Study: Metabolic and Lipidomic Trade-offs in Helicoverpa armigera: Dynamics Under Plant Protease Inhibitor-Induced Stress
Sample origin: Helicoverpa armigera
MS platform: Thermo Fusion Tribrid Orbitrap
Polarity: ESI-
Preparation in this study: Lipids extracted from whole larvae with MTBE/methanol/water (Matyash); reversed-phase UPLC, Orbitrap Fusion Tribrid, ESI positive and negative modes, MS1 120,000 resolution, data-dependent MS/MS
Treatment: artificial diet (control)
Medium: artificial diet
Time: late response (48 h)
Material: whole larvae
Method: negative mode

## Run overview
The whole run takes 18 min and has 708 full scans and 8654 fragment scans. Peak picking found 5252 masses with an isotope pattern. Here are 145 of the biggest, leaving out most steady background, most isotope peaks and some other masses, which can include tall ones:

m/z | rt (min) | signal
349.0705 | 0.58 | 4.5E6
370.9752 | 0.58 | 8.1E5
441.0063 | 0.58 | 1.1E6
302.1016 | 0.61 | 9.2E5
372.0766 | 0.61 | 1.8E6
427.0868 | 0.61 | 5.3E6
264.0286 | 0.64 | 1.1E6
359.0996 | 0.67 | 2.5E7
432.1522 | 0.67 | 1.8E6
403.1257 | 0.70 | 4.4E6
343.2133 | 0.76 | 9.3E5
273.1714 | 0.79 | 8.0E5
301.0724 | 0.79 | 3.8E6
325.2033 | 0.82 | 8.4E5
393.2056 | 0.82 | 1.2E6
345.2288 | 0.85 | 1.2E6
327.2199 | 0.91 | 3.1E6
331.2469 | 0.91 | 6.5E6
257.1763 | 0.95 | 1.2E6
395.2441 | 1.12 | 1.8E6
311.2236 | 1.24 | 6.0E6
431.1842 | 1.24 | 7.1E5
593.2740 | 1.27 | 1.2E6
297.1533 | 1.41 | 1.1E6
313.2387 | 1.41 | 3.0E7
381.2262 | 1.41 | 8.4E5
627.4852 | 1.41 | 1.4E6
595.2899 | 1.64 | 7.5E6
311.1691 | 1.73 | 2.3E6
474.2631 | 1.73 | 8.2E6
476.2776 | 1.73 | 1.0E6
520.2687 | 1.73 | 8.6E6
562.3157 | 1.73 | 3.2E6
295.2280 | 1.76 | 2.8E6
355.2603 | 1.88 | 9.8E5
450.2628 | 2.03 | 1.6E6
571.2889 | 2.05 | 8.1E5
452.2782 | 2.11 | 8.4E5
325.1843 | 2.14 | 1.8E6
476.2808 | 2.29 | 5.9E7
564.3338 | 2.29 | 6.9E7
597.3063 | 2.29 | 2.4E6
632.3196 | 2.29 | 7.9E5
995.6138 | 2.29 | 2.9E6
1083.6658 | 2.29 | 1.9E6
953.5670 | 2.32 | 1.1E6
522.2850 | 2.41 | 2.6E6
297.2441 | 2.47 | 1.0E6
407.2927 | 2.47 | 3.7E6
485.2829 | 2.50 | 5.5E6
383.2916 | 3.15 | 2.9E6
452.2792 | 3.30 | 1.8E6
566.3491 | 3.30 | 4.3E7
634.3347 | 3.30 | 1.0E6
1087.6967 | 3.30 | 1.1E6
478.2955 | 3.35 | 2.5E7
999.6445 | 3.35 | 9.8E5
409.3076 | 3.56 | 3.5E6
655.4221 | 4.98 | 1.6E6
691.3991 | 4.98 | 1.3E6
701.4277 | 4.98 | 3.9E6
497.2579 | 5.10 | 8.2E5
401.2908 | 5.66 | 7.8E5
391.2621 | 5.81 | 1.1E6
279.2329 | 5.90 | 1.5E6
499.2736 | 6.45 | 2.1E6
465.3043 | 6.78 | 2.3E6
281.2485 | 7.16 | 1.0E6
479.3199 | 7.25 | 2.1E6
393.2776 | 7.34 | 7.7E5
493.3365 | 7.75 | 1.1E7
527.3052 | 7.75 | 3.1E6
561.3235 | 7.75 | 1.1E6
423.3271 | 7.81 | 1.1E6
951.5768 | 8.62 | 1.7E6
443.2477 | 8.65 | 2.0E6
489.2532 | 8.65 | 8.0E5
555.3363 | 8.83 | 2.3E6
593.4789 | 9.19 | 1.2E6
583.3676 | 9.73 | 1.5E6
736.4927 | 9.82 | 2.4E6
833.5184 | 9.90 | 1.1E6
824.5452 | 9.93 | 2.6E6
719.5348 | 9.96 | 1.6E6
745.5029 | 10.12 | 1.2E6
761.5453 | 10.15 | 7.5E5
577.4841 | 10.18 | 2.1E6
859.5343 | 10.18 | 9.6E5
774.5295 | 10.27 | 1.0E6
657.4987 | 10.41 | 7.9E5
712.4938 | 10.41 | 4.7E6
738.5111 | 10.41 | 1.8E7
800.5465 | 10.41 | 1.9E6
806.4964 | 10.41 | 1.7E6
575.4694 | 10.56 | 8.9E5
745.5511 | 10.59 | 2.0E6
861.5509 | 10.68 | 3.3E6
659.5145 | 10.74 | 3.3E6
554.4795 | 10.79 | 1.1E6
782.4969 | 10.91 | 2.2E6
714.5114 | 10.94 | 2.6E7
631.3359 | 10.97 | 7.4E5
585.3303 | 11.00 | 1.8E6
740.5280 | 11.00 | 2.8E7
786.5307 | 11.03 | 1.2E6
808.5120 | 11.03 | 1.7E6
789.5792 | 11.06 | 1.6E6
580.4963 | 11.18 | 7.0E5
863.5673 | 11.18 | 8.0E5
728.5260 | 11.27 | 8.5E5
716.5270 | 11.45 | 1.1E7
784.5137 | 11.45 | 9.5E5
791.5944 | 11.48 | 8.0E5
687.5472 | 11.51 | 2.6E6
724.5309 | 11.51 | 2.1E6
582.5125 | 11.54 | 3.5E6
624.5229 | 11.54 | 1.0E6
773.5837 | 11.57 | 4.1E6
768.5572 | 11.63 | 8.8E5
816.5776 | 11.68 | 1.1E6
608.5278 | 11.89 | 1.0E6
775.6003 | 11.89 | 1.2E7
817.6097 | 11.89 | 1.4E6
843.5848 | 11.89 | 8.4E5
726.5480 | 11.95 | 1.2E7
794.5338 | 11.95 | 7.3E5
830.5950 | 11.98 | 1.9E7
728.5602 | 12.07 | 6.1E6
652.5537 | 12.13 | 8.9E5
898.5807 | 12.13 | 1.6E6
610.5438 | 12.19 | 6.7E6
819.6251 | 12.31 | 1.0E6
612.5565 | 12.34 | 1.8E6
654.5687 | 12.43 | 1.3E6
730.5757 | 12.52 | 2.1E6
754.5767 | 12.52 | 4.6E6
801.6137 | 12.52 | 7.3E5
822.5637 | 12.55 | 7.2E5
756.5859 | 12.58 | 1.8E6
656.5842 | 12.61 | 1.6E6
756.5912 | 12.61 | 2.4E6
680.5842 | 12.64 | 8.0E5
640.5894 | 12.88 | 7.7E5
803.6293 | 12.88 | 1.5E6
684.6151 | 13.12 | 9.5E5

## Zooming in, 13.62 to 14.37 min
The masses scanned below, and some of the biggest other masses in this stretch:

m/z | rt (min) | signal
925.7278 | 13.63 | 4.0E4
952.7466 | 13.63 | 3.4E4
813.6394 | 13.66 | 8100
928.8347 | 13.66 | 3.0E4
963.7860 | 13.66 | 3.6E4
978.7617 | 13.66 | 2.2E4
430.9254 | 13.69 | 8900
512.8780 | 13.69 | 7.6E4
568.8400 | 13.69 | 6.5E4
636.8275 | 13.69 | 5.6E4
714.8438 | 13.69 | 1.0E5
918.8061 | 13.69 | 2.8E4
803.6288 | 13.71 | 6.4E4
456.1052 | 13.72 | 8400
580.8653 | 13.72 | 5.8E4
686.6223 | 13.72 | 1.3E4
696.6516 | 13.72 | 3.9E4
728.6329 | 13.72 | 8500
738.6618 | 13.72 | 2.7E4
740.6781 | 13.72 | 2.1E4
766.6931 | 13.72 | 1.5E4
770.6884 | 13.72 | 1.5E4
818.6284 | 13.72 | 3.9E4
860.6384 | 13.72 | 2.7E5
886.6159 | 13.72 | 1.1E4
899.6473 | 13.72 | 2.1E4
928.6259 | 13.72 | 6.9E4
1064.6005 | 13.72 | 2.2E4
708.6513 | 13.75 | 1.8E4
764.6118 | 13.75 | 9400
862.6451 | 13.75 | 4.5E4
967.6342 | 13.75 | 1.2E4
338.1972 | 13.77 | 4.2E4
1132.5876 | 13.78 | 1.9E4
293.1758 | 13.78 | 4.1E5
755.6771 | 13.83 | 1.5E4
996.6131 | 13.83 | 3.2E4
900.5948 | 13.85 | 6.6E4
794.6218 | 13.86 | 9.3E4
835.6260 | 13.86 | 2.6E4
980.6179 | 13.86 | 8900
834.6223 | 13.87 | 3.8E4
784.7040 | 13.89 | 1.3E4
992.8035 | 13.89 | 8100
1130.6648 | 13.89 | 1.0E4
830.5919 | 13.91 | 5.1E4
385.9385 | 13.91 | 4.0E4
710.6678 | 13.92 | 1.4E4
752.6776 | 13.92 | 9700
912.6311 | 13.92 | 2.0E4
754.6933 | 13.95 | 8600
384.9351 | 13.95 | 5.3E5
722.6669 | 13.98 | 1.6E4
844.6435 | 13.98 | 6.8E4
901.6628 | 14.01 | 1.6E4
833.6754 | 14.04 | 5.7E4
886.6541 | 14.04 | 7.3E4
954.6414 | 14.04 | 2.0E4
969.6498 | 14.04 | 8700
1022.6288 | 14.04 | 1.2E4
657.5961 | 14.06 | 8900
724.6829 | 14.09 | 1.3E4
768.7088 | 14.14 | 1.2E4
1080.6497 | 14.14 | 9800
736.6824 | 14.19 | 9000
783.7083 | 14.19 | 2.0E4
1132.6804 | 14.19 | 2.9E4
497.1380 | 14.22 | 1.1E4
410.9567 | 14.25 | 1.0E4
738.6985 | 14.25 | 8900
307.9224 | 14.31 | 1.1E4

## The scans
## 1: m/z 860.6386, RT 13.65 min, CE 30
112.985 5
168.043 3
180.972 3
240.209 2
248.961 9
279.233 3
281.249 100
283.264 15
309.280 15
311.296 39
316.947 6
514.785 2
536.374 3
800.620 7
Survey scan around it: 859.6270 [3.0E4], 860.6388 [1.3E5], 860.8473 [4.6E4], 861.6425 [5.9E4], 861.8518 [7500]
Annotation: Level 3: PC 38:1 | C46H90NO8P | [M+HCOO]-. Sum composition; the individual chains are not resolved.
Peak formulas, by exact mass: 281.249 C18H33O2-; 283.264 C18H35O2-; 309.280 C20H37O2-; 311.296 C20H39O2-; 800.620 C45H87NO8P-

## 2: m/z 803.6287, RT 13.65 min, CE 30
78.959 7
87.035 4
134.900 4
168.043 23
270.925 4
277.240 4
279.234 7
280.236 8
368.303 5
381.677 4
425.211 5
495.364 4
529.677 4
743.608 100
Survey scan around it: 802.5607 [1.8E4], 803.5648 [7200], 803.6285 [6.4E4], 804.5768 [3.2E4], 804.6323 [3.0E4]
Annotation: SM 38:1;O2, C43H87N2O6P, [M+HCOO]-; sphingomyelin by its class-specific fragments.
Peak formulas, by exact mass: 78.959 O3P-; 168.043 C4H11NO4P-; 279.234 C18H31O2-; 743.608 C42H84N2O6P-

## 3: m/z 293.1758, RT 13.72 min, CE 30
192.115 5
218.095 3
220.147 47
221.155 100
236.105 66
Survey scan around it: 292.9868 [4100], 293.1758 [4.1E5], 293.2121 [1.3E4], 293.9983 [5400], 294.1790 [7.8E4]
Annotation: Level 4: C17H25O4-.
Peak formulas, by exact mass: 220.147 C14H20O2-•; 221.155 C14H21O2-; 236.105 C13H16O4-•

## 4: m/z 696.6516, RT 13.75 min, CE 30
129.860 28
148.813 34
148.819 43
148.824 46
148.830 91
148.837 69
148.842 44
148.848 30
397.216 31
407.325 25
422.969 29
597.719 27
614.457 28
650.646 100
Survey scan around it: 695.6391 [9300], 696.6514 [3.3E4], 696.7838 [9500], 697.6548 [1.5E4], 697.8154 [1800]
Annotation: Ion formula probably C43H86NO5-. Much of the strong signal is not assigned to this ion.

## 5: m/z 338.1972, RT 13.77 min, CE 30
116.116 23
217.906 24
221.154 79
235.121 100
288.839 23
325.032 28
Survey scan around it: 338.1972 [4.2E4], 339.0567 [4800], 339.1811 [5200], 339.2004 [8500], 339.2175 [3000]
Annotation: Ion formula probably C18H28NO5-. A better scan would help confirm this. Estimated probability 0.73.
Peak formulas, by exact mass: 221.154 C14H21O2-; 235.121 C13H17NO3-•

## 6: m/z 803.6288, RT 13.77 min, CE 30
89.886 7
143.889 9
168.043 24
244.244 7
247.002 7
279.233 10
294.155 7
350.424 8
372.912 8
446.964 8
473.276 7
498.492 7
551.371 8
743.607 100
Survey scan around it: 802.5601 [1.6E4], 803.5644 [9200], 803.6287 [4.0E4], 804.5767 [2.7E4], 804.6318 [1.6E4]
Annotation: Level 3: SM 38:1;O2 | C43H87N2O6P | [M+HCOO]-.
Peak formulas, by exact mass: 168.043 C4H11NO4P-; 279.233 C18H31O2-; 551.371 C28H56O8P-; 743.607 C42H84N2O6P-

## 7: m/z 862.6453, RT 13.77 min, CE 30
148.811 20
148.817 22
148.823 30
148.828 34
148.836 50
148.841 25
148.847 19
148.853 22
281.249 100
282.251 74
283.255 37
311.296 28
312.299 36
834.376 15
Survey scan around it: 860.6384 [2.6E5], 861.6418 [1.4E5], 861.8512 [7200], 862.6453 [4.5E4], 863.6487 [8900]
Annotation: Ion formula probably C47H91NO10P-. The selected precursor is its M+2 isotope peak.

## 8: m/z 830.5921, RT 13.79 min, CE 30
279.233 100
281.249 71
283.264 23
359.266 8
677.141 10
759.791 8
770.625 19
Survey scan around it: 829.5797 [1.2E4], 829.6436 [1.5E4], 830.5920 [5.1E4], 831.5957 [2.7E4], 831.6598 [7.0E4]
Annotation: The ion is C45H85NO10P-. Estimated probability 0.98. Likely class: Glycerophospholipids.
Peak formulas, by exact mass: 279.233 C18H31O2-; 281.249 C18H33O2-; 283.264 C18H35O2-

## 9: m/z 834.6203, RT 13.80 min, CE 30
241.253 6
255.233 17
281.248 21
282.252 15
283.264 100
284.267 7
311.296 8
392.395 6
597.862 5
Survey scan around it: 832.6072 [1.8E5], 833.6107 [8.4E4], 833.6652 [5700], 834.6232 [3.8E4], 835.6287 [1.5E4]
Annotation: The ion is C45H89NO10P-. Estimated probability 0.98. Likely class: Glycerophospholipids.
Peak formulas, by exact mass: 241.253 C16H33O-; 255.233 C16H31O2-; 281.248 C18H33O2-; 283.264 C18H35O2-; 311.296 C20H39O2-

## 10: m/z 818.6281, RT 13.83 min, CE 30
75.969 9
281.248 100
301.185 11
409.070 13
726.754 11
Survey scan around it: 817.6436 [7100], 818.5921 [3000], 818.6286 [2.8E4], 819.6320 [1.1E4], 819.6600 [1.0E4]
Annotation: Likely the lipid PC O-36:1 (C44H88NO7P, [M+HCOO]-). Estimated probability 0.81.
Peak formulas, by exact mass: 281.248 C18H33O2-; 301.185 C22H23N-•

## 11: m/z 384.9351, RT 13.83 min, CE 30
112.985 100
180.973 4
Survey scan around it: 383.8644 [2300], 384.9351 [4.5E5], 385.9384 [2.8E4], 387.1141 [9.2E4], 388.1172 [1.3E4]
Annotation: Likely salt cluster ion: C6O6F9Na2-. Estimated probability 0.96.

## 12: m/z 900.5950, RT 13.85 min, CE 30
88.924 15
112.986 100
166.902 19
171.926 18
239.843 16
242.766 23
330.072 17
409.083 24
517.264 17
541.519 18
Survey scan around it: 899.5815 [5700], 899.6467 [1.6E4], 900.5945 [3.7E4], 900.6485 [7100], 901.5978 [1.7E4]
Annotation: Ion formula probably C46H88NNaO12P-. This ion alone may not settle the call. Estimated probability 0.76.
Peak formulas, by exact mass: 112.986 C2H2NaO4-; 330.072 C11H18NNaO7P-; 541.519 C34H69O4-

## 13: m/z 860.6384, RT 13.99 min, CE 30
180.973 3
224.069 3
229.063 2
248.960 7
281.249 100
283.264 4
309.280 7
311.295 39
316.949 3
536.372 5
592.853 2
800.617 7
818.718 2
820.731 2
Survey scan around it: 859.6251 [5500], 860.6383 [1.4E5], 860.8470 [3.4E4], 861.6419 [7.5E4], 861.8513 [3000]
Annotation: [M+HCOO]- of PC 18:1_20:0, C46H90NO8P (rule-based lipid annotation).
Peak formulas, by exact mass: 281.249 C18H33O2-; 309.280 C20H37O2-; 311.295 C20H39O2-; 536.372 C27H55NO7P-; 800.617 C45H87NO8P-

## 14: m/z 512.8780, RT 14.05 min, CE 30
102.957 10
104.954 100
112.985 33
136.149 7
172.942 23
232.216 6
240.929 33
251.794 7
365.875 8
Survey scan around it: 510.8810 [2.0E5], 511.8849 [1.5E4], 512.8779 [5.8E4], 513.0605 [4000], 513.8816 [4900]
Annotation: Reads as inorganic or metal-containing ion. Estimated probability 0.80.

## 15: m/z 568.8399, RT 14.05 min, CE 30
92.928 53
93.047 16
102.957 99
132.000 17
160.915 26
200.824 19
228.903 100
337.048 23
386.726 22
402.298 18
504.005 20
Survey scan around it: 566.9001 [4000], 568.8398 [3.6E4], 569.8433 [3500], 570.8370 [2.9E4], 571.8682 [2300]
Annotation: Reads as inorganic or metal-containing ion. Estimated probability 0.80.

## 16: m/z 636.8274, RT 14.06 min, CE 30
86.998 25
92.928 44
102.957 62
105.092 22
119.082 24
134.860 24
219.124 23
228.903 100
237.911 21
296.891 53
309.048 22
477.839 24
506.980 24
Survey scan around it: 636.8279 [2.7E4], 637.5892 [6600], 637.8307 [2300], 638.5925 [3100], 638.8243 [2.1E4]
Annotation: Reads as inorganic or metal-containing ion. Estimated probability 0.65.

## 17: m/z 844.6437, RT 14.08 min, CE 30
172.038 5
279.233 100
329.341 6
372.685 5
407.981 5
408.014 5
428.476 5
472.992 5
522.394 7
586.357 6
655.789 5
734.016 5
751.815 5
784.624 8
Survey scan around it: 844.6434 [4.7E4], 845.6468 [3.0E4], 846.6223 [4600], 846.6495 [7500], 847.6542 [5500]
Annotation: A weak lead: PC O-38:2, C46H90NO7P, [M+HCOO]-. Estimated probability 0.67.
Peak formulas, by exact mass: 172.038 C3H11NO5P-; 279.233 C18H31O2-; 329.341 C21H45O2-; 522.394 C27H57NO6P-; 784.624 C45H87NO7P-

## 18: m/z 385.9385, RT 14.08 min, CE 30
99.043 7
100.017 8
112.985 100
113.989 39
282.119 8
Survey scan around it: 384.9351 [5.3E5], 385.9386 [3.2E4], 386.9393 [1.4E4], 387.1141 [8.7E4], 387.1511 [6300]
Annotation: Reads as inorganic or metal-containing ion. A better scan would help confirm this. Estimated probability 0.78.

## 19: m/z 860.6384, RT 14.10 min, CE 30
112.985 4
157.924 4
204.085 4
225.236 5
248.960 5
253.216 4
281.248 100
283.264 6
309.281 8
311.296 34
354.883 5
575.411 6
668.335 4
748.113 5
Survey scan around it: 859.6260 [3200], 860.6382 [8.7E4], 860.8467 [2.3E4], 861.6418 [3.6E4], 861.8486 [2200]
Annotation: Likely formula C46H90NO8P ([M+HCOO]-, ion C47H91NO10P-). Estimated probability 0.93. Likely class: Glycerophospholipids.
Peak formulas, by exact mass: 253.216 C16H29O2-; 281.248 C18H33O2-; 283.264 C18H35O2-; 309.281 C20H37O2-; 311.296 C20H39O2-; 575.411 C31H60O7P-

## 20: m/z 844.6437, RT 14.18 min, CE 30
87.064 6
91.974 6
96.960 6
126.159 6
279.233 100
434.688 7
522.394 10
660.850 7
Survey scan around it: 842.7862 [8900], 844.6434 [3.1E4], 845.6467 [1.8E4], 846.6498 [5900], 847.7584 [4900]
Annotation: A weak lead: PC O-38:2, C46H90NO7P, [M+HCOO]-. A better scan would help confirm this. Estimated probability 0.66.
Peak formulas, by exact mass: 279.233 C18H31O2-; 522.394 C27H57NO6P-

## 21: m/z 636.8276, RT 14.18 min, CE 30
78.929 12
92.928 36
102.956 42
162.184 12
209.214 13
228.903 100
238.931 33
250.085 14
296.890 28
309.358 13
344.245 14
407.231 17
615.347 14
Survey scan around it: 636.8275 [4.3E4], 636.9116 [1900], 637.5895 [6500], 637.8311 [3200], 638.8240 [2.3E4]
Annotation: Reads as inorganic or metal-containing ion. Estimated probability 0.80.

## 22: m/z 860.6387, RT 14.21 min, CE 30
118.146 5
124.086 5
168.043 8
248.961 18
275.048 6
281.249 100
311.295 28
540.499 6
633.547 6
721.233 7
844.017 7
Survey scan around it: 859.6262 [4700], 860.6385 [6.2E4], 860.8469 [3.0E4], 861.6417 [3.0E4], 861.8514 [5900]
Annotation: Likely formula C46H90NO8P ([M+HCOO]-, ion C47H91NO10P-). Estimated probability 0.93. Likely class: Glycerophospholipids.
Peak formulas, by exact mass: 168.043 C4H11NO4P-; 275.048 C14H12O4P-; 281.249 C18H33O2-; 311.295 C20H39O2-; 540.499 C33H66NO4-; 633.547 C40H73O5-

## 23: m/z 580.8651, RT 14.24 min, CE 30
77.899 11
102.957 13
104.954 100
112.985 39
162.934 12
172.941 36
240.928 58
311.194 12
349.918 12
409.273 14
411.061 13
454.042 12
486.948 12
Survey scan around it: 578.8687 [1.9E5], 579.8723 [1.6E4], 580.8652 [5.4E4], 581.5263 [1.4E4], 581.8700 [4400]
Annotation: Reads as inorganic or metal-containing ion. Estimated probability 0.80.

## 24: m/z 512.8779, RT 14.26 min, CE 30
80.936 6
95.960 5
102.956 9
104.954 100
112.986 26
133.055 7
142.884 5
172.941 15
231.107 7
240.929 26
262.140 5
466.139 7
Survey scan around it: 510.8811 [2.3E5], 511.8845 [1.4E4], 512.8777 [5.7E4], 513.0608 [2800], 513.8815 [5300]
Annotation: Reads as inorganic or metal-containing ion. Estimated probability 0.80.

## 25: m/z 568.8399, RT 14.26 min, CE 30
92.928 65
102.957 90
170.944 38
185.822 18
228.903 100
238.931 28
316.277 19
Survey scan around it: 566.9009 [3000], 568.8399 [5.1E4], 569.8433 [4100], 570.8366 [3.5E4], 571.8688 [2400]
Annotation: Reads as inorganic or metal-containing ion. Estimated probability 0.80.

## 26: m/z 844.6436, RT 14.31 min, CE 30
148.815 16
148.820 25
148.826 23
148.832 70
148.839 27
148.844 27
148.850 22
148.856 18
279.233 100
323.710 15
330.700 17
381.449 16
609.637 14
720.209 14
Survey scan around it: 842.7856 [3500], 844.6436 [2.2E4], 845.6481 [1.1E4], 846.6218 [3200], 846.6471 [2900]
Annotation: Ion formula probably C47H91NO9P-. A better scan would help confirm this. Much of the strong signal is not assigned to this ion.

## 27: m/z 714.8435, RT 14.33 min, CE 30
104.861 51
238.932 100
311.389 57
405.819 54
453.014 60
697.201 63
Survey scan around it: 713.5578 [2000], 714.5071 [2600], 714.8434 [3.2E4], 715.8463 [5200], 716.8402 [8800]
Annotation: Likely salt cluster ion: C10H10O20ClNa10-. A better scan would help confirm this. Estimated probability 0.76.

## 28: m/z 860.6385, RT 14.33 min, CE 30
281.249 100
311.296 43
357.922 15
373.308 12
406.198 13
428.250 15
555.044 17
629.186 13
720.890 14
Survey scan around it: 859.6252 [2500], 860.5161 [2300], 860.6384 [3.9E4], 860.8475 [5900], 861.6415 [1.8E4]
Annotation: Likely the lipid PC 38:1 (C46H90NO8P, [M+HCOO]-). Estimated probability 0.82.
Peak formulas, by exact mass: 281.249 C18H33O2-; 311.296 C20H39O2-; 406.198 C18H33NO7P-

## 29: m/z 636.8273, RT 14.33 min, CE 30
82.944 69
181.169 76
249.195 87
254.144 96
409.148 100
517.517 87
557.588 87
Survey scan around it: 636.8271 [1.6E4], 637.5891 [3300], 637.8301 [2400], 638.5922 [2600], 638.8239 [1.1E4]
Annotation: Reads as inorganic or metal-containing ion. A better scan would help confirm this. Estimated probability 0.78.

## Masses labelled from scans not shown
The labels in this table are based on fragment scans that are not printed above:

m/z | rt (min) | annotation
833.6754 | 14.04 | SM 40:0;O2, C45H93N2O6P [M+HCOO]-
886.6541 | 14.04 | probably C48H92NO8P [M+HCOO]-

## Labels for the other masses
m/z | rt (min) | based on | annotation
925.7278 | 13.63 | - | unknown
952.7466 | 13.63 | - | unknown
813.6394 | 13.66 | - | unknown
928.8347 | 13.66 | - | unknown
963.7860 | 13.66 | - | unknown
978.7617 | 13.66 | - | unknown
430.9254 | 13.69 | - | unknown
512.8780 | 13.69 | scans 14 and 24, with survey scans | probably an isotope peak of 510.8811
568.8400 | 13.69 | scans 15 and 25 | probably an inorganic or metal-containing ion
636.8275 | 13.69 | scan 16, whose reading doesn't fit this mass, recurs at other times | unknown (perhaps background, or a peak's tail)
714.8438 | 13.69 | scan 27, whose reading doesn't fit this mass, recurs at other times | unknown (perhaps background, or a peak's tail)
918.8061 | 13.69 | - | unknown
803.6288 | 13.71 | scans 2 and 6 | SM 38:1;O2, C43H87N2O6P [M+HCOO]-
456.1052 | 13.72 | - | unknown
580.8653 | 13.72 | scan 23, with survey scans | probably an isotope peak of 578.8687
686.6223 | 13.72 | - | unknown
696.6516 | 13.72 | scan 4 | tentatively C43H86NO5- (the spectrum may be mixed)
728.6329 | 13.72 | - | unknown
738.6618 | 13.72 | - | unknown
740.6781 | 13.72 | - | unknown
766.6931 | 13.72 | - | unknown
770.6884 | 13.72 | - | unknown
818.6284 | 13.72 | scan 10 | likely PC O-36:1, C44H88NO7P [M+HCOO]-
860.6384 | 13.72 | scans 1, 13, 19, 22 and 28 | PC 38:1, C46H90NO8P [M+HCOO]-
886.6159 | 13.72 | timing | probably [M+HCOO+HCOONa]- of the molecule that gives 818.6284 (likely PC O-36:1)
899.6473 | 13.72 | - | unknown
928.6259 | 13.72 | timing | probably [M+HCOO+HCOONa]- of the molecule that gives 860.6384 (PC 38:1)
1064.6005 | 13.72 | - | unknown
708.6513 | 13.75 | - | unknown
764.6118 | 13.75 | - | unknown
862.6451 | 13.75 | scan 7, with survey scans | probably an isotope peak of 860.6384
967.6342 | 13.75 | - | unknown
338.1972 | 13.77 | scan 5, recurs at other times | tentatively C18H28NO5- (perhaps background, or a peak's tail)
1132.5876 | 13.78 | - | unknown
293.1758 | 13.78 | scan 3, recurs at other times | C17H25O4- (perhaps background, or a peak's tail)
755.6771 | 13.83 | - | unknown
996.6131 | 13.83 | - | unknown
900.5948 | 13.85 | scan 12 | tentatively C46H88NNaO12P-
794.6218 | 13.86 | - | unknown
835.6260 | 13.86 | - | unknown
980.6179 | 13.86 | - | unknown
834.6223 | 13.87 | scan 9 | C45H89NO10P-
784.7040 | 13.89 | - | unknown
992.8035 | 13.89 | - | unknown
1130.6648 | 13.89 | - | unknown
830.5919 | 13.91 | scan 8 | C45H85NO10P-
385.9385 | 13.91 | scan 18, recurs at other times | probably an inorganic or metal-containing ion (perhaps background, or a peak's tail)
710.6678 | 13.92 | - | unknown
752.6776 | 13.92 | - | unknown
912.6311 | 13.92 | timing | probably [M+HCOO+HCOONa]- of the molecule that gives 844.6435 (tentatively PC O-38:2)
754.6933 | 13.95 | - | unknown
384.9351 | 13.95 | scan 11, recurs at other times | probably a salt cluster ion (perhaps background, or a peak's tail)
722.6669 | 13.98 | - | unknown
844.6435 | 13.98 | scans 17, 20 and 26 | tentatively PC O-38:2, C46H90NO7P [M+HCOO]-
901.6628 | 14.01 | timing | probably [M+HCOO+HCOONa]- of the molecule that gives 833.6754 (SM 40:0;O2)
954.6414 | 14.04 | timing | probably [M+HCOO+HCOONa]- of the molecule that gives 886.6541 (C48H92NO8P)
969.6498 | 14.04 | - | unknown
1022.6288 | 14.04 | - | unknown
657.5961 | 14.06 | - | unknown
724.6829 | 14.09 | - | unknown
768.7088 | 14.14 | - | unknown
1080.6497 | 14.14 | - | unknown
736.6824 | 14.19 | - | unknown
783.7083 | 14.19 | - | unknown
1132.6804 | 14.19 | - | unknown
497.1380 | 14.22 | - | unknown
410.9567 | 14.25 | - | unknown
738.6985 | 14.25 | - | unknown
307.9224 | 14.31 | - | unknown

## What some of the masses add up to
- At 13.72 min, 2 masses probably come from one molecule, PC 38:1 (C46H90NO8P): 860.6384 [M+HCOO]- and 928.6259 [M+HCOO+HCOONa]-.
- At 13.72 min, 2 masses probably come from one molecule, likely PC O-36:1 (C44H88NO7P): 818.6284 [M+HCOO]- and 886.6159 [M+HCOO+HCOONa]-.
- At 13.98 min, 2 masses probably come from one molecule, tentatively PC O-38:2 (C46H90NO7P): 844.6435 [M+HCOO]- and 912.6311 [M+HCOO+HCOONa]-.
- At 14.04 min, 2 masses probably come from one molecule, SM 40:0;O2 (C45H93N2O6P): 833.6754 [M+HCOO]- and 901.6628 [M+HCOO+HCOONa]-.
- At 14.04 min, 2 masses probably come from one molecule, C48H92NO8P: 886.6541 [M+HCOO]- and 954.6414 [M+HCOO+HCOONa]-.